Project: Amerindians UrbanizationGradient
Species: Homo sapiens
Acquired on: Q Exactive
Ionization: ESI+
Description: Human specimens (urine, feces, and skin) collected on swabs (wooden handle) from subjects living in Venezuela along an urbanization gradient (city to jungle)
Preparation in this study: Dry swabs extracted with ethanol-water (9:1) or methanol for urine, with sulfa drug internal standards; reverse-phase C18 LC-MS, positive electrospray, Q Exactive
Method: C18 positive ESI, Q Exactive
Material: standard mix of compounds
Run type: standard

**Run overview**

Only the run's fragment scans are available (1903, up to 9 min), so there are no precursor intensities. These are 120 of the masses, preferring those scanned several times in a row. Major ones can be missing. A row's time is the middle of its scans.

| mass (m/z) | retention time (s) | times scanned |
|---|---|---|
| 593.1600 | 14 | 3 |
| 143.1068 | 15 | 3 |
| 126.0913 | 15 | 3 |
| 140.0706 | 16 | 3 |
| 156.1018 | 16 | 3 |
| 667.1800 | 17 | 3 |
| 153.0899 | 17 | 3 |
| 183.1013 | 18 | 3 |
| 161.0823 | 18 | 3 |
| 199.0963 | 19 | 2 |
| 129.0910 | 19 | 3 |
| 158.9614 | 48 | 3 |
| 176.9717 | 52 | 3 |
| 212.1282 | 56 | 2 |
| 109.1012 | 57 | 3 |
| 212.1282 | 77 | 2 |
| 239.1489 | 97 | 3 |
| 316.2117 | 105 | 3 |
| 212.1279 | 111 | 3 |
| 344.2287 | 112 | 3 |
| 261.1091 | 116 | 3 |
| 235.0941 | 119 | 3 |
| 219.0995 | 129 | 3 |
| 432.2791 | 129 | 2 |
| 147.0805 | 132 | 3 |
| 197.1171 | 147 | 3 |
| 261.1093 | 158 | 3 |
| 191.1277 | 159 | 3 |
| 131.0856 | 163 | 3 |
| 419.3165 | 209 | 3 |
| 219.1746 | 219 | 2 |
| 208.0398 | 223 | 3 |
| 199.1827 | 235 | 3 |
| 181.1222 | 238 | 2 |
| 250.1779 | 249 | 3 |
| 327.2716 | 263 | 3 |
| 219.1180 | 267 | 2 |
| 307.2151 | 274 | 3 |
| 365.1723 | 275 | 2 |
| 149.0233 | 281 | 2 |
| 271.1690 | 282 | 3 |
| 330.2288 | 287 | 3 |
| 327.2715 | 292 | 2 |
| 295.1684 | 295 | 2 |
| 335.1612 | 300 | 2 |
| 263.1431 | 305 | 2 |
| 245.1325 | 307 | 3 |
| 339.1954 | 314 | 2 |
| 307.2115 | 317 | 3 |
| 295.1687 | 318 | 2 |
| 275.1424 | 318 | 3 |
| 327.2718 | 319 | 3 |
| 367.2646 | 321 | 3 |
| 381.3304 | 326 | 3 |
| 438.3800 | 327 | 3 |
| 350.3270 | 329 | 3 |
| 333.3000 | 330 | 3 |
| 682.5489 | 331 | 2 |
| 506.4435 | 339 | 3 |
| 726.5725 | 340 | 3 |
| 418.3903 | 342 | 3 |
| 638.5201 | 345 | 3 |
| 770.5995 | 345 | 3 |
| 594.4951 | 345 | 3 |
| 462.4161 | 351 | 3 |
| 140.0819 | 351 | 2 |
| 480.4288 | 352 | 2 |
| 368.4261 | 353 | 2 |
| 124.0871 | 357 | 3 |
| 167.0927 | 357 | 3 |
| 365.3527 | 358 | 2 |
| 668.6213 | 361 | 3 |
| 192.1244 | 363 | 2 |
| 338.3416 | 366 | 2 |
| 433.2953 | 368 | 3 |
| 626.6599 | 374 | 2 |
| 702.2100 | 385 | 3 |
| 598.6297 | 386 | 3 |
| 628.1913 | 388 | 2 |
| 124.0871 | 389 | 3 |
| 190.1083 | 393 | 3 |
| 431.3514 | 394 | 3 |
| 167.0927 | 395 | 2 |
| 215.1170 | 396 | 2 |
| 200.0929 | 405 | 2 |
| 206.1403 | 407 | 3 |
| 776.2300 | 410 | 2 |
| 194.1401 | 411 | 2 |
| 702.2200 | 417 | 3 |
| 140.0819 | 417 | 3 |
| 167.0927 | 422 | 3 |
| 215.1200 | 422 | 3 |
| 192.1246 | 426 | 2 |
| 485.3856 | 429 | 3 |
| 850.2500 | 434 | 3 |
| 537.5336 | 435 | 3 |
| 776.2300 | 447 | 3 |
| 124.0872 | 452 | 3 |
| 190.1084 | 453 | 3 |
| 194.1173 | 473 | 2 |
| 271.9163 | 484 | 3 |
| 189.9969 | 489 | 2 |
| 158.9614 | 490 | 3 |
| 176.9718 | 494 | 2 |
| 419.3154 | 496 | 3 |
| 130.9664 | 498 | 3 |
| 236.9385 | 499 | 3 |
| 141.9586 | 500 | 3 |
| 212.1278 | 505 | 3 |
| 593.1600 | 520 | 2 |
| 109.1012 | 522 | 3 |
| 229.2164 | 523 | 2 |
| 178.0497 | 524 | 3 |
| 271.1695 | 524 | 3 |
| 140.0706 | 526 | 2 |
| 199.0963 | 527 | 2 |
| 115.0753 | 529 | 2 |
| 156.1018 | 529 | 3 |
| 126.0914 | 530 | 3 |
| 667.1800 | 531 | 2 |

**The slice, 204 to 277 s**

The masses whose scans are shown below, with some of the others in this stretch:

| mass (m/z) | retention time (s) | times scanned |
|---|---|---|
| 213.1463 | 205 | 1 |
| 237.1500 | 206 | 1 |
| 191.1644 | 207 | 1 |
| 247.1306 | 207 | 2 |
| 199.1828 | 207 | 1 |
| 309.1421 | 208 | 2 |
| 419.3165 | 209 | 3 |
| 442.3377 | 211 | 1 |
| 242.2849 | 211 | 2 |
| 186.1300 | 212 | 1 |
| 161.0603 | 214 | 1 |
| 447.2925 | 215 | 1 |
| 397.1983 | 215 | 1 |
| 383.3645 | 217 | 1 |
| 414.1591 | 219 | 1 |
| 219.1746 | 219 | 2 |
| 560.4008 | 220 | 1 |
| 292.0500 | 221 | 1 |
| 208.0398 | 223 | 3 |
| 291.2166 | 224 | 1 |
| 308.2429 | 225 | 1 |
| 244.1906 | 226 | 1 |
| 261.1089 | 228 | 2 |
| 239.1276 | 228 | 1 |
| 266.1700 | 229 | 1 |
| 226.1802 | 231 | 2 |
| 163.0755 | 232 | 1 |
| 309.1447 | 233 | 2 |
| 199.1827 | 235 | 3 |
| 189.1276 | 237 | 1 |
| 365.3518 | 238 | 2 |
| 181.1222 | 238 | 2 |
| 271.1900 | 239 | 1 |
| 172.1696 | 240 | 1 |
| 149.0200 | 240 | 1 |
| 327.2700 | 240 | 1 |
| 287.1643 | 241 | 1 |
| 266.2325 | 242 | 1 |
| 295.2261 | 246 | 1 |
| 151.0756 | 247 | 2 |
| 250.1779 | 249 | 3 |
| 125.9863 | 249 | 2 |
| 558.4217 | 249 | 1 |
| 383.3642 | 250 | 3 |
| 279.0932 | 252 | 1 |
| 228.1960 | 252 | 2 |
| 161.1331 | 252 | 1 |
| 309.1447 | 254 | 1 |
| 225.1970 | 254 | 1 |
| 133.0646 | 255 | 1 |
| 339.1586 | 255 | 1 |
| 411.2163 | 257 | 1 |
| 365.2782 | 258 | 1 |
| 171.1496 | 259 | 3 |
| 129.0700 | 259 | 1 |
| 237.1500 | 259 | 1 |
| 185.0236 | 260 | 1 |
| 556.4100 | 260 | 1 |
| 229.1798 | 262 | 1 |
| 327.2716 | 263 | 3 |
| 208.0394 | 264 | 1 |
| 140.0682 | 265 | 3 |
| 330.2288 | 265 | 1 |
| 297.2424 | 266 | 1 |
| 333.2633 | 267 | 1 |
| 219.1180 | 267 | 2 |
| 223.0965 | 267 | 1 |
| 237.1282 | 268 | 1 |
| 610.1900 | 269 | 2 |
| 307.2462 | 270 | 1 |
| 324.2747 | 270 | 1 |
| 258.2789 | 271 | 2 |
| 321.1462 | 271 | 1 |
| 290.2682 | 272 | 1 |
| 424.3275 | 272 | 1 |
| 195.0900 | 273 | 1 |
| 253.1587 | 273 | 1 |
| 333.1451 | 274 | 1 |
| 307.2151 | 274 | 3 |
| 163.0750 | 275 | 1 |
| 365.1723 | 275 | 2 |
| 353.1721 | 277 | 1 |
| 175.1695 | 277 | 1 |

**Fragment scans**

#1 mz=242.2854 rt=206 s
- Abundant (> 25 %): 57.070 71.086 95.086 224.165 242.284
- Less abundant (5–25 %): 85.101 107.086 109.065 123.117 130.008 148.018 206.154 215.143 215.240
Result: Best ion formula, uncertain: C16H36N+. A better scan would help confirm this.

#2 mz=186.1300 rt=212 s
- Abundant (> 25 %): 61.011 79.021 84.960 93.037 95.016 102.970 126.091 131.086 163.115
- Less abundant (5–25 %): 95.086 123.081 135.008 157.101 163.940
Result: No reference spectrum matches. No confident formula. Low-mass fragments fit 157.101 C12H13+, 95.086 C7H11+.

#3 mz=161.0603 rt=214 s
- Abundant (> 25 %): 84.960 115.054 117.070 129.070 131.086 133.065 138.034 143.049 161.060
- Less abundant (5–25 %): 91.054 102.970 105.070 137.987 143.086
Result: Best ion formula, uncertain: C10H9O2+. A better scan would help confirm this.
Peak formulas, by exact mass:
91.054 C7H7+
105.070 C8H9+
115.054 C9H7+
117.070 C9H9+
133.065 C9H9O+
143.049 C10H7O+
161.060 precursor

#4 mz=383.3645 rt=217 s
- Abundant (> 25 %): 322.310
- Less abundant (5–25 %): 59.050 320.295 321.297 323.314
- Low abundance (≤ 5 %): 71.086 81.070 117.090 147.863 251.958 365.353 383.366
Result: Ion C23H47N2O2+, likely [M+H]+ of C23H46N2O2; structure open. Likely class: Fatty Acyls.
Structure candidates for C23H46N2O2 [M+H]+, most likely first:
CCCCCCCCC=CCCCCCCCC(=O)NCCC[N+](C)(C)[O-] (20%)
other (80%)
Peak formulas, by exact mass:
59.050 C3H7O+
320.295 C21H38NO+
322.310 C21H40NO+
365.353 C23H45N2O+
383.366 precursor

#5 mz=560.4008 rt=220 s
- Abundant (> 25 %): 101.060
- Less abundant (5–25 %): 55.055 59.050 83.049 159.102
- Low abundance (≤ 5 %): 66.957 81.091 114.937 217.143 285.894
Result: Ion C26H58NO11+, likely [M+NH4]+ of C26H54O11; structure open.
Peak formulas, by exact mass:
55.055 C4H7+
59.050 C3H7O+
83.049 C5H7O+
101.060 C5H9O2+
159.102 C8H15O3+
217.143 C11H21O4+

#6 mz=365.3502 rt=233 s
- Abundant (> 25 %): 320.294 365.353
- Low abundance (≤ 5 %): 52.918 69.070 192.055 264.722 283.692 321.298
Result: Tentatively N-[3-(dimethylamino)propyl]octadeca-9,12-dienamide, CCCCCC=CCC=CCCCCCCCC(=O)NCCCN(C)C or a related isomer (C23H44N2O, [M+H]+). Likely class: Fatty Acyls.
Structure candidates for C23H44N2O [M+H]+, most likely first:
N-[3-(dimethylamino)propyl]octadeca-9,12-dienamide, CCCCCC=CCC=CCCCCCCCC(=O)NCCCN(C)C (41%)
other (59%)
Peak formulas, by exact mass:
320.294 C21H38NO+
365.353 precursor

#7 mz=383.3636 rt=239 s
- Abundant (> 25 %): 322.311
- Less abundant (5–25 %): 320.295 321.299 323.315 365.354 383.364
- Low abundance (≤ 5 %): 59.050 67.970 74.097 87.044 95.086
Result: Ion C23H47N2O2+, likely [M+H]+ of C23H46N2O2; structure open. Likely class: Fatty Acyls.
Structure candidates for C23H46N2O2 [M+H]+, most likely first:
CCCCCCCCC=CCCCCCCCC(=O)NCCC[N+](C)(C)[O-] (20%)
other (80%)
Peak formulas, by exact mass:
59.050 C3H7O+
320.295 C21H38NO+
322.311 C21H40NO+
365.354 C23H45N2O+
383.364 precursor

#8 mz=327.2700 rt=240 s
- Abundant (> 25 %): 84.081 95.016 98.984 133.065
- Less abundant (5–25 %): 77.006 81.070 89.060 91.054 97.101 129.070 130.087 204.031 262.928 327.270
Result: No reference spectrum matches. No confident formula. Low-mass fragments fit 129.070 C10H9+, 97.101 C7H13+, 91.054 C7H7+, 89.060 C4H9O2+, 84.081 C5H10N+, 81.070 C6H9+.

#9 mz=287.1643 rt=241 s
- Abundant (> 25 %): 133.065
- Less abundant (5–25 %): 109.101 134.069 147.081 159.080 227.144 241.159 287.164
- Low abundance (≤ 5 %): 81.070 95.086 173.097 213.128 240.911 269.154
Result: Ion formula C18H23O3+; adduct and structure open.
Peak formulas, by exact mass:
95.086 C7H11+
109.101 C8H13+
133.065 C9H9O+
147.081 C10H11O+
159.080 C11H11O+
227.144 C16H19O+
241.159 C17H21O+
287.164 precursor

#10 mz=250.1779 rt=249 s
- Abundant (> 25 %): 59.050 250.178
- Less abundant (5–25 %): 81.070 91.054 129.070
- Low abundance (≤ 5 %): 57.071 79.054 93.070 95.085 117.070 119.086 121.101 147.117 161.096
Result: Ion formula C13H25NNaO2+; adduct and structure open. Another ion of the same compound would help confirm this.
Peak formulas, by exact mass:
57.071 C4H9+
59.050 C3H7O+
79.054 C6H7+
81.070 C6H9+
91.054 C7H7+
93.070 C7H9+
95.085 C7H11+
117.070 C9H9+
119.086 C9H11+
121.101 C9H13+
147.117 C11H15+
250.178 precursor

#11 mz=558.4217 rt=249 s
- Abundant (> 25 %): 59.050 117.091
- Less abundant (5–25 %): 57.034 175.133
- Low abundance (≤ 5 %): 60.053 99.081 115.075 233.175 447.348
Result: PPG (9), CC(O)COC(C)COC(C)COC(C)COC(C)COC(C)COC(C)COC(C)COC(C)CO; C27H56O10, [M+NH4]+. No standard was run. Likely class: Organooxygen compounds.
Structure candidates for C27H56O10 [M+NH4]+, most likely first:
PPG (9), CC(O)COC(C)COC(C)COC(C)COC(C)COC(C)COC(C)COC(C)COC(C)CO (97%)
other (3%)
Peak formulas, by exact mass:
57.034 C3H5O+
59.050 C3H7O+
115.075 C6H11O2+
117.091 C6H13O2+
175.133 C9H19O3+
233.175 C12H25O4+

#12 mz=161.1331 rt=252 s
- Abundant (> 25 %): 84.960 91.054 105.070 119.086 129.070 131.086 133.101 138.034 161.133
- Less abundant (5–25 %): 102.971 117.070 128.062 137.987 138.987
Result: Best ion formula, uncertain: C12H17+. A better scan would help confirm this.

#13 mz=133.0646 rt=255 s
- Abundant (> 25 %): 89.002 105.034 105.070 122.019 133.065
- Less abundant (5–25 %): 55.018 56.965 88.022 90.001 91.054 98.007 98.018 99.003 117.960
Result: Ion formula C9H9O+; adduct and structure open.
Peak formulas, by exact mass:
55.018 C3H3O+
91.054 C7H7+
105.034 C7H5O+
105.070 C8H9+
133.065 precursor

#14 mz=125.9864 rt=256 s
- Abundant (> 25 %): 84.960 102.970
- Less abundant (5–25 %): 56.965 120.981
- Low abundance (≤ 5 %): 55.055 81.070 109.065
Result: Probably not a sample metabolite as such: calcium adduct ion, CaC3H4NO2+.

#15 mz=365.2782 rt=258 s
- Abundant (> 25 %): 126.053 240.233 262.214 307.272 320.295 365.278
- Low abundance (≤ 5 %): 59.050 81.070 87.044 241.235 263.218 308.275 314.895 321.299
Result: [M+Na]+ of C19H38N2O3: Lauramidopropyl betaine, CCCCCCCCCCCC(=O)NCCC[N+](C)(C)CC(=O)[O-], or an isomer much like it. Likely class: Carboxylic acids and derivatives.
Peak formulas, by exact mass:
87.044 C4H7O2+
126.053 C4H9NNaO2+
240.233 C15H30NO+
262.214 C15H29NNaO+
307.272 C17H36N2NaO+
365.278 precursor

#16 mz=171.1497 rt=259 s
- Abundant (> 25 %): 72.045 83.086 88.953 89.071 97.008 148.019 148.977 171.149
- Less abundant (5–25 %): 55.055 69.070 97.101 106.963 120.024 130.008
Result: Ion C9H19N2O+, likely [M+H]+ of C9H18N2O; structure open.

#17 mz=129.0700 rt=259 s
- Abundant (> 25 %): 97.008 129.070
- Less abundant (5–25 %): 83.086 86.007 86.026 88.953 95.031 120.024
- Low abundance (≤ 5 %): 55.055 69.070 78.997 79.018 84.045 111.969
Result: Best ion formula, uncertain: C10H9+.

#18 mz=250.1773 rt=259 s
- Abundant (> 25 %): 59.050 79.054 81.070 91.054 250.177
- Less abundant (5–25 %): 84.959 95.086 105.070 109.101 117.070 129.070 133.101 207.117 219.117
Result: Ion C13H25NNaO2+, likely [M+Na]+ of C13H25NO2; structure open. Another ion of the same compound would help confirm this.
Peak formulas, by exact mass:
59.050 C3H7O+
79.054 C6H7+
81.070 C6H9+
91.054 C7H7+
95.086 C7H11+
105.070 C8H9+
109.101 C8H13+
117.070 C9H9+
133.101 C10H13+
250.177 precursor

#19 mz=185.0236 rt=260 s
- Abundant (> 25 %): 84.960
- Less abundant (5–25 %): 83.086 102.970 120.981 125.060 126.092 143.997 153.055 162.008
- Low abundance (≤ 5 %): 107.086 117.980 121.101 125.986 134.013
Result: Probably not a sample metabolite as such: calcium adduct ion, CaC5H9N2O3+.

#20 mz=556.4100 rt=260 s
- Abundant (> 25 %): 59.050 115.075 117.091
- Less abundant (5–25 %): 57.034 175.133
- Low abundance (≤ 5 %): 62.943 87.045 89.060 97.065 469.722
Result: Ion C27H58NO10+, likely [M+NH4]+ of C27H54O10; structure open. Likely class: Organooxygen compounds.
Structure candidates for C27H54O10 [M+NH4]+, most likely first:
CC(O)COC(C)COC(C)COC(C)COC(C)COC(C)COC(C)COC(C)COCC1CO1 (in silico) (11%)
CC(CO)OCC(C)OCC(C)OCC(C)OCC(C)OCC(C)OCC(C)OCC(C)OCC1CO1 (in silico) (3%)
other (86%)
Peak formulas, by exact mass:
57.034 C3H5O+
59.050 C3H7O+
115.075 C6H11O2+
117.091 C6H13O2+
175.133 C9H19O3+

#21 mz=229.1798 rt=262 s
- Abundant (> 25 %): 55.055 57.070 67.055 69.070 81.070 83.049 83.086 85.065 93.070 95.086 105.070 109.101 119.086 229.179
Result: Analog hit: FA 18:2;O | [M+H]+ | delta -68.0626 | -C5H8. That gives C13H24O3 ([M+H]+). The formula is firmer than the structure.
Peak formulas, by exact mass:
55.055 C4H7+
57.070 C4H9+
67.055 C5H7+
69.070 C5H9+
81.070 C6H9+
83.049 C5H7O+
83.086 C6H11+
85.065 C5H9O+
93.070 C7H9+
95.086 C7H11+
105.070 C8H9+
109.101 C8H13+
119.086 C9H11+
229.179 precursor

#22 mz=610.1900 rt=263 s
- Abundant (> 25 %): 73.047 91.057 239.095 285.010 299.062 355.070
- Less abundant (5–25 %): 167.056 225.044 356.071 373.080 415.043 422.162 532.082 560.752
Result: Likely siloxane background ion.

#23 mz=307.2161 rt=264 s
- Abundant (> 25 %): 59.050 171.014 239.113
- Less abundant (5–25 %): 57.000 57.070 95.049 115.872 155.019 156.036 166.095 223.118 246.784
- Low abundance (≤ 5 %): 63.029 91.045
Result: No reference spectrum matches. No confident formula. Low-mass fragments fit 59.050 C3H7O+, 57.070 C4H9+.

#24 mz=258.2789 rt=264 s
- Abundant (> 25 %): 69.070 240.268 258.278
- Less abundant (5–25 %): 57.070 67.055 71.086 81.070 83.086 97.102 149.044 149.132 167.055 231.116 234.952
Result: Ion C16H36NO+, likely [M+H]+ of C16H35NO; structure open.
Structure candidates for C16H35NO [M+H]+, most likely first:
1-aminohexadecan-2-ol, CCCCCCCCCCCCCCC(O)CN (22%)
CCCCCCCCCCCCC(O)CCCN (in silico) (3%)
other (75%)
Peak formulas, by exact mass:
57.070 C4H9+
67.055 C5H7+
69.070 C5H9+
71.086 C5H11+
81.070 C6H9+
83.086 C6H11+
97.102 C7H13+
240.268 C16H34N+
258.278 precursor

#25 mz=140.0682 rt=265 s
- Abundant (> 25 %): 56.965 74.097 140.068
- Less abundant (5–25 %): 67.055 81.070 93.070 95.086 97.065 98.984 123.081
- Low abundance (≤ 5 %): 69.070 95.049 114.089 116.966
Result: Best ion formula, uncertain: C5H11NNaO2+. This spectrum alone may not be enough to confirm it. Much of the strong signal is not assigned to this ion.

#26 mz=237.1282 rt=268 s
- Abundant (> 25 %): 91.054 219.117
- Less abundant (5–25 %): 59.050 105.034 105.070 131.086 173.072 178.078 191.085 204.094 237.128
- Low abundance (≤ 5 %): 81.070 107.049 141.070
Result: Ion formula C17H17O+; adduct and structure open.
Peak formulas, by exact mass:
59.050 C3H7O+
91.054 C7H7+
105.034 C7H5O+
105.070 C8H9+
131.086 C10H11+
191.085 C15H11+
204.094 C16H12+•
219.117 C17H15+
237.128 precursor

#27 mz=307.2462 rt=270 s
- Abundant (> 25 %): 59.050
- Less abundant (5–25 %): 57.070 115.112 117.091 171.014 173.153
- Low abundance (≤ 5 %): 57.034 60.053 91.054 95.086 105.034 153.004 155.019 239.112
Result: Ion C16H35O5+, likely [M+H]+ of C16H34O5; structure open. Likely class: Organooxygen compounds.
Peak formulas, by exact mass:
57.070 C4H9+
59.050 C3H7O+
115.112 C7H15O+
117.091 C6H13O2+
173.153 C10H21O2+

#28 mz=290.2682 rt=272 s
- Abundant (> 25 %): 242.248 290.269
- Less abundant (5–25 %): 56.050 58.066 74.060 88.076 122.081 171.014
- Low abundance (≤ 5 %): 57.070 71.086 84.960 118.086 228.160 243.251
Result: Ion C16H36NO3+, likely [M+H]+ of C16H35NO3; structure open. Likely class: Organonitrogen compounds.
Structure candidates for C16H35NO3 [M+H]+, most likely first:
N,N-bis(2-hydroxyethyl)dodecan-1-amine oxide, CCCCCCCCCCCC[N+]([O-])(CCO)CCO (49%)
other (51%)
Peak formulas, by exact mass:
56.050 C3H6N+
57.070 C4H9+
58.066 C3H8N+
71.086 C5H11+
74.060 C3H8NO+
88.076 C4H10NO+
118.086 C5H12NO2+
122.081 C4H12NO3+
242.248 C15H32NO+
290.269 precursor

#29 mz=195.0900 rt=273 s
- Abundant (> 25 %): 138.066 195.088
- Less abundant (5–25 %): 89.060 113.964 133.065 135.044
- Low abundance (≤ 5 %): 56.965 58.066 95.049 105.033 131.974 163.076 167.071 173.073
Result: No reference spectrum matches. No confident formula. Low-mass fragments fit 89.060 C4H9O2+, 58.066 C3H8N+.

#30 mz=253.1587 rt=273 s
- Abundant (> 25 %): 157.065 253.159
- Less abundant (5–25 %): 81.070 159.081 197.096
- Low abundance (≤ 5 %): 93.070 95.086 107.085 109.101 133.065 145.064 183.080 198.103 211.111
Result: Ion formula C18H21O+; adduct and structure open.
Peak formulas, by exact mass:
81.070 C6H9+
93.070 C7H9+
95.086 C7H11+
107.085 C8H11+
109.101 C8H13+
133.065 C9H9O+
145.064 C10H9O+
157.065 C11H9O+
159.081 C11H11O+
183.080 C13H11O+
197.096 C14H13O+
211.111 C15H15O+
253.159 precursor

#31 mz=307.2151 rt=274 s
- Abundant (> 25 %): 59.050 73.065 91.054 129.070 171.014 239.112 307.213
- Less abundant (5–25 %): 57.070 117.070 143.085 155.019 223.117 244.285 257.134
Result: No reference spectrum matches. No confident formula. Low-mass fragments fit 143.085 C11H11+, 129.070 C10H9+, 117.070 C9H9+, 91.054 C7H7+, 73.065 C4H9O+, 59.050 C3H7O+, 57.070 C4H9+.

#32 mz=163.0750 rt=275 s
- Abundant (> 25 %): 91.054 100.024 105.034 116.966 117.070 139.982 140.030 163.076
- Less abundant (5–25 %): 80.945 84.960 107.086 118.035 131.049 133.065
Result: Ion formula C10H11O2+; adduct and structure open.

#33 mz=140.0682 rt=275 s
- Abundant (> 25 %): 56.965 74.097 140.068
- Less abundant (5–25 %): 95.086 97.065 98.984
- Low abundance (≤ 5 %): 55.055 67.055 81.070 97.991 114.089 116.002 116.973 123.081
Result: Best ion formula, uncertain: C5H11NNaO2+. This spectrum alone may not be enough to confirm it. Much of the strong signal is not assigned to this ion.

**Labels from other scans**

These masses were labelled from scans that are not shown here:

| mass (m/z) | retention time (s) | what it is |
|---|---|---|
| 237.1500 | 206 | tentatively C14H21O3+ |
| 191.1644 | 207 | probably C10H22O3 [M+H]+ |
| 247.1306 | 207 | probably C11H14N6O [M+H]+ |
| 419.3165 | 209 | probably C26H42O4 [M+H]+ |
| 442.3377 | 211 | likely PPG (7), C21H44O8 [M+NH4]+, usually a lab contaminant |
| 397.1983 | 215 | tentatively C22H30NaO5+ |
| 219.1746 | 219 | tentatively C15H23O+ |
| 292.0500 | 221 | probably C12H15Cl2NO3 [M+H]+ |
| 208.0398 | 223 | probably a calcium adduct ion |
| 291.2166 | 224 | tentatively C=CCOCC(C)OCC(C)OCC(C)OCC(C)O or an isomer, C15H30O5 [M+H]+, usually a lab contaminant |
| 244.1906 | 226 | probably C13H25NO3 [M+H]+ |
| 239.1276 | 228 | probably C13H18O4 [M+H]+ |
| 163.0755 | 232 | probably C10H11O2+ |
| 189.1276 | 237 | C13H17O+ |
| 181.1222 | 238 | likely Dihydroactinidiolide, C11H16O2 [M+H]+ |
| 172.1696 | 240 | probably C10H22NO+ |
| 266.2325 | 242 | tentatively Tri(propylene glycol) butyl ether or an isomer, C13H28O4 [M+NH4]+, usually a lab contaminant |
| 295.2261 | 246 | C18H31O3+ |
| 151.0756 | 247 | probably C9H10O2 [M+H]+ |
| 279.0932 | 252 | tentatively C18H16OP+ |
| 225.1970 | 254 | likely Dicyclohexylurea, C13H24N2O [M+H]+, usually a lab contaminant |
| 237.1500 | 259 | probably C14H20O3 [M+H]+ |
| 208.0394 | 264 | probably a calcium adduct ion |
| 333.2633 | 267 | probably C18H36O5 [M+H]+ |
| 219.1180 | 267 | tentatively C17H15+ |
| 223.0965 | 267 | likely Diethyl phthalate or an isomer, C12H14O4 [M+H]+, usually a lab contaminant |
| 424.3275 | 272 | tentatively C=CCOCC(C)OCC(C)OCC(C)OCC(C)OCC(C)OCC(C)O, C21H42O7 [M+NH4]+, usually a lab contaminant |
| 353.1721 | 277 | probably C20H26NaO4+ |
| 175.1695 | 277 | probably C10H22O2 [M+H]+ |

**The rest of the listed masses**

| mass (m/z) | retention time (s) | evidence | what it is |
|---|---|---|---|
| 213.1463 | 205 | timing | probably [M+Na]+ of the molecule that gives 191.1644 (C10H22O3) |
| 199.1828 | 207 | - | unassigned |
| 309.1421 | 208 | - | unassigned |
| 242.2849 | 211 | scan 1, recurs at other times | tentatively C16H36N+ (perhaps background, or a peak's tail) |
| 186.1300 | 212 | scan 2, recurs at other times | unassigned (perhaps background, or a peak's tail) |
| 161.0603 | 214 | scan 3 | tentatively C10H9O2+ |
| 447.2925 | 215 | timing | probably [M+Na]+ of the molecule that gives 442.3377 (likely PPG (7)), usually a lab contaminant |
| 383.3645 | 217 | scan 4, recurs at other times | probably C23H46N2O2 [M+H]+ (perhaps background, or a peak's tail) |
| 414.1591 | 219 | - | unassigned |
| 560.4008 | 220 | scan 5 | probably C26H54O11 [M+NH4]+ |
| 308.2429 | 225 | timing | probably [M+NH4]+ of the molecule that gives 291.2166 (tentatively C=CCOCC(C)OCC(C)OCC(C)OCC(C)O or an isomer), usually a lab contaminant |
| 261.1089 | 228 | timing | probably [M+Na]+ of the molecule that gives 239.1276 (C13H18O4) |
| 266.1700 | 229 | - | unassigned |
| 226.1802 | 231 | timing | probably [M+H-H2O]+ of the molecule that gives 244.1906 (C13H25NO3) |
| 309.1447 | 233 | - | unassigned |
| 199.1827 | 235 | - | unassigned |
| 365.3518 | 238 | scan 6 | tentatively N-[3-(dimethylamino)propyl]octadeca-9,12-dienamide or an isomer, C23H44N2O [M+H]+ |
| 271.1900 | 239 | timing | probably [M+Na]+ of the molecule that gives 266.2325 (tentatively Tri(propylene glycol) butyl ether or an isomer), usually a lab contaminant |
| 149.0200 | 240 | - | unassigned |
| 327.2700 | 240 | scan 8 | unassigned |
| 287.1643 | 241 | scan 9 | C18H23O3+ |
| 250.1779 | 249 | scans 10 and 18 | probably C13H25NO2 [M+Na]+ |
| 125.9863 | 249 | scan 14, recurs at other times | probably a calcium adduct ion (perhaps background, or a peak's tail) |
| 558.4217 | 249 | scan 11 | PPG (9), C27H56O10 [M+NH4]+, usually a lab contaminant |
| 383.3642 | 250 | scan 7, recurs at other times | probably C23H46N2O2 [M+H]+ (perhaps background, or a peak's tail) |
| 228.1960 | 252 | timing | probably [M+H]+ of the molecule that gives 250.1779 (C13H25NO2) |
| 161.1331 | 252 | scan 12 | tentatively C12H17+ |
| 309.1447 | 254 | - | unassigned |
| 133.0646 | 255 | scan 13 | C9H9O+ |
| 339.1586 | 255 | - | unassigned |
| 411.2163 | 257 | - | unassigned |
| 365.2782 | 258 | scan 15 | Lauramidopropyl betaine or an isomer, C19H38N2O3 [M+Na]+, usually a lab contaminant |
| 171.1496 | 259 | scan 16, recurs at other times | probably C9H18N2O [M+H]+ (perhaps background, or a peak's tail) |
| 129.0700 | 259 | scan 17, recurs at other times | tentatively C10H9+ (perhaps background, or a peak's tail) |
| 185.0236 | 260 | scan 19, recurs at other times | probably a calcium adduct ion (perhaps background, or a peak's tail) |
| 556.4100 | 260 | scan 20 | probably C27H54O10 [M+NH4]+ |
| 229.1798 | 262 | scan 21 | probably C13H24O3 [M+H]+ |
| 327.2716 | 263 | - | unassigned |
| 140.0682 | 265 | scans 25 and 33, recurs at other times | tentatively C5H11NNaO2+ (the spectrum may be mixed) (perhaps background, or a peak's tail) |
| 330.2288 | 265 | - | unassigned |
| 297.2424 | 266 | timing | probably [M+H-2H2O]+ of the molecule that gives 333.2633 (C18H36O5) |
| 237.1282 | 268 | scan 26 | C17H17O+ |
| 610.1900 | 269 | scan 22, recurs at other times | probably a siloxane background ion (perhaps background, or a peak's tail) |
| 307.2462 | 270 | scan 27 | probably C16H34O5 [M+H]+ |
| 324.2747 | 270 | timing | probably [M+NH4]+ of the molecule that gives 307.2462 (C16H34O5) |
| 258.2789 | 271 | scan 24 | probably C16H35NO [M+H]+ |
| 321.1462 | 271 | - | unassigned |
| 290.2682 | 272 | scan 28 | probably C16H35NO3 [M+H]+ |
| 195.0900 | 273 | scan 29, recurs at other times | unassigned (perhaps background, or a peak's tail) |
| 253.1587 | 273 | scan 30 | C18H21O+ |
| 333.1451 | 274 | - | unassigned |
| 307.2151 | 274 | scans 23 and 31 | unassigned |
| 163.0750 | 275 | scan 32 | probably C10H11O2+ |
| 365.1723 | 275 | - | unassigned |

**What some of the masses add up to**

- At 207 s, 2 masses probably come from one molecule, C10H22O3: 191.1644 [M+H]+ and 213.1463 [M+Na]+.
- At 211 s, 2 masses probably come from one molecule, likely PPG (7) (C21H44O8), usually a lab contaminant: 442.3377 [M+NH4]+ and 447.2925 [M+Na]+.
- At 224 s, 2 masses probably come from one molecule, tentatively C=CCOCC(C)OCC(C)OCC(C)OCC(C)O or an isomer (C15H30O5), usually a lab contaminant: 291.2166 [M+H]+ and 308.2429 [M+NH4]+.
- At 226 s, 2 masses probably come from one molecule, C13H25NO3: 244.1906 [M+H]+ and 226.1802 [M+H-H2O]+.
- At 228 s, 2 masses probably come from one molecule, C13H18O4: 239.1276 [M+H]+ and 261.1089 [M+Na]+.
- At 242 s, 2 masses probably come from one molecule, tentatively Tri(propylene glycol) butyl ether or an isomer (C13H28O4), usually a lab contaminant: 266.2325 [M+NH4]+ and 271.1900 [M+Na]+.
- At 249 s, 2 masses probably come from one molecule, C13H25NO2: 250.1779 [M+Na]+ and 228.1960 [M+H]+.
- At 267 s, 2 masses probably come from one molecule, C18H36O5: 333.2633 [M+H]+ and 297.2424 [M+H-2H2O]+.
- At 270 s, 2 masses probably come from one molecule, C16H34O5: 307.2462 [M+H]+ and 324.2747 [M+NH4]+.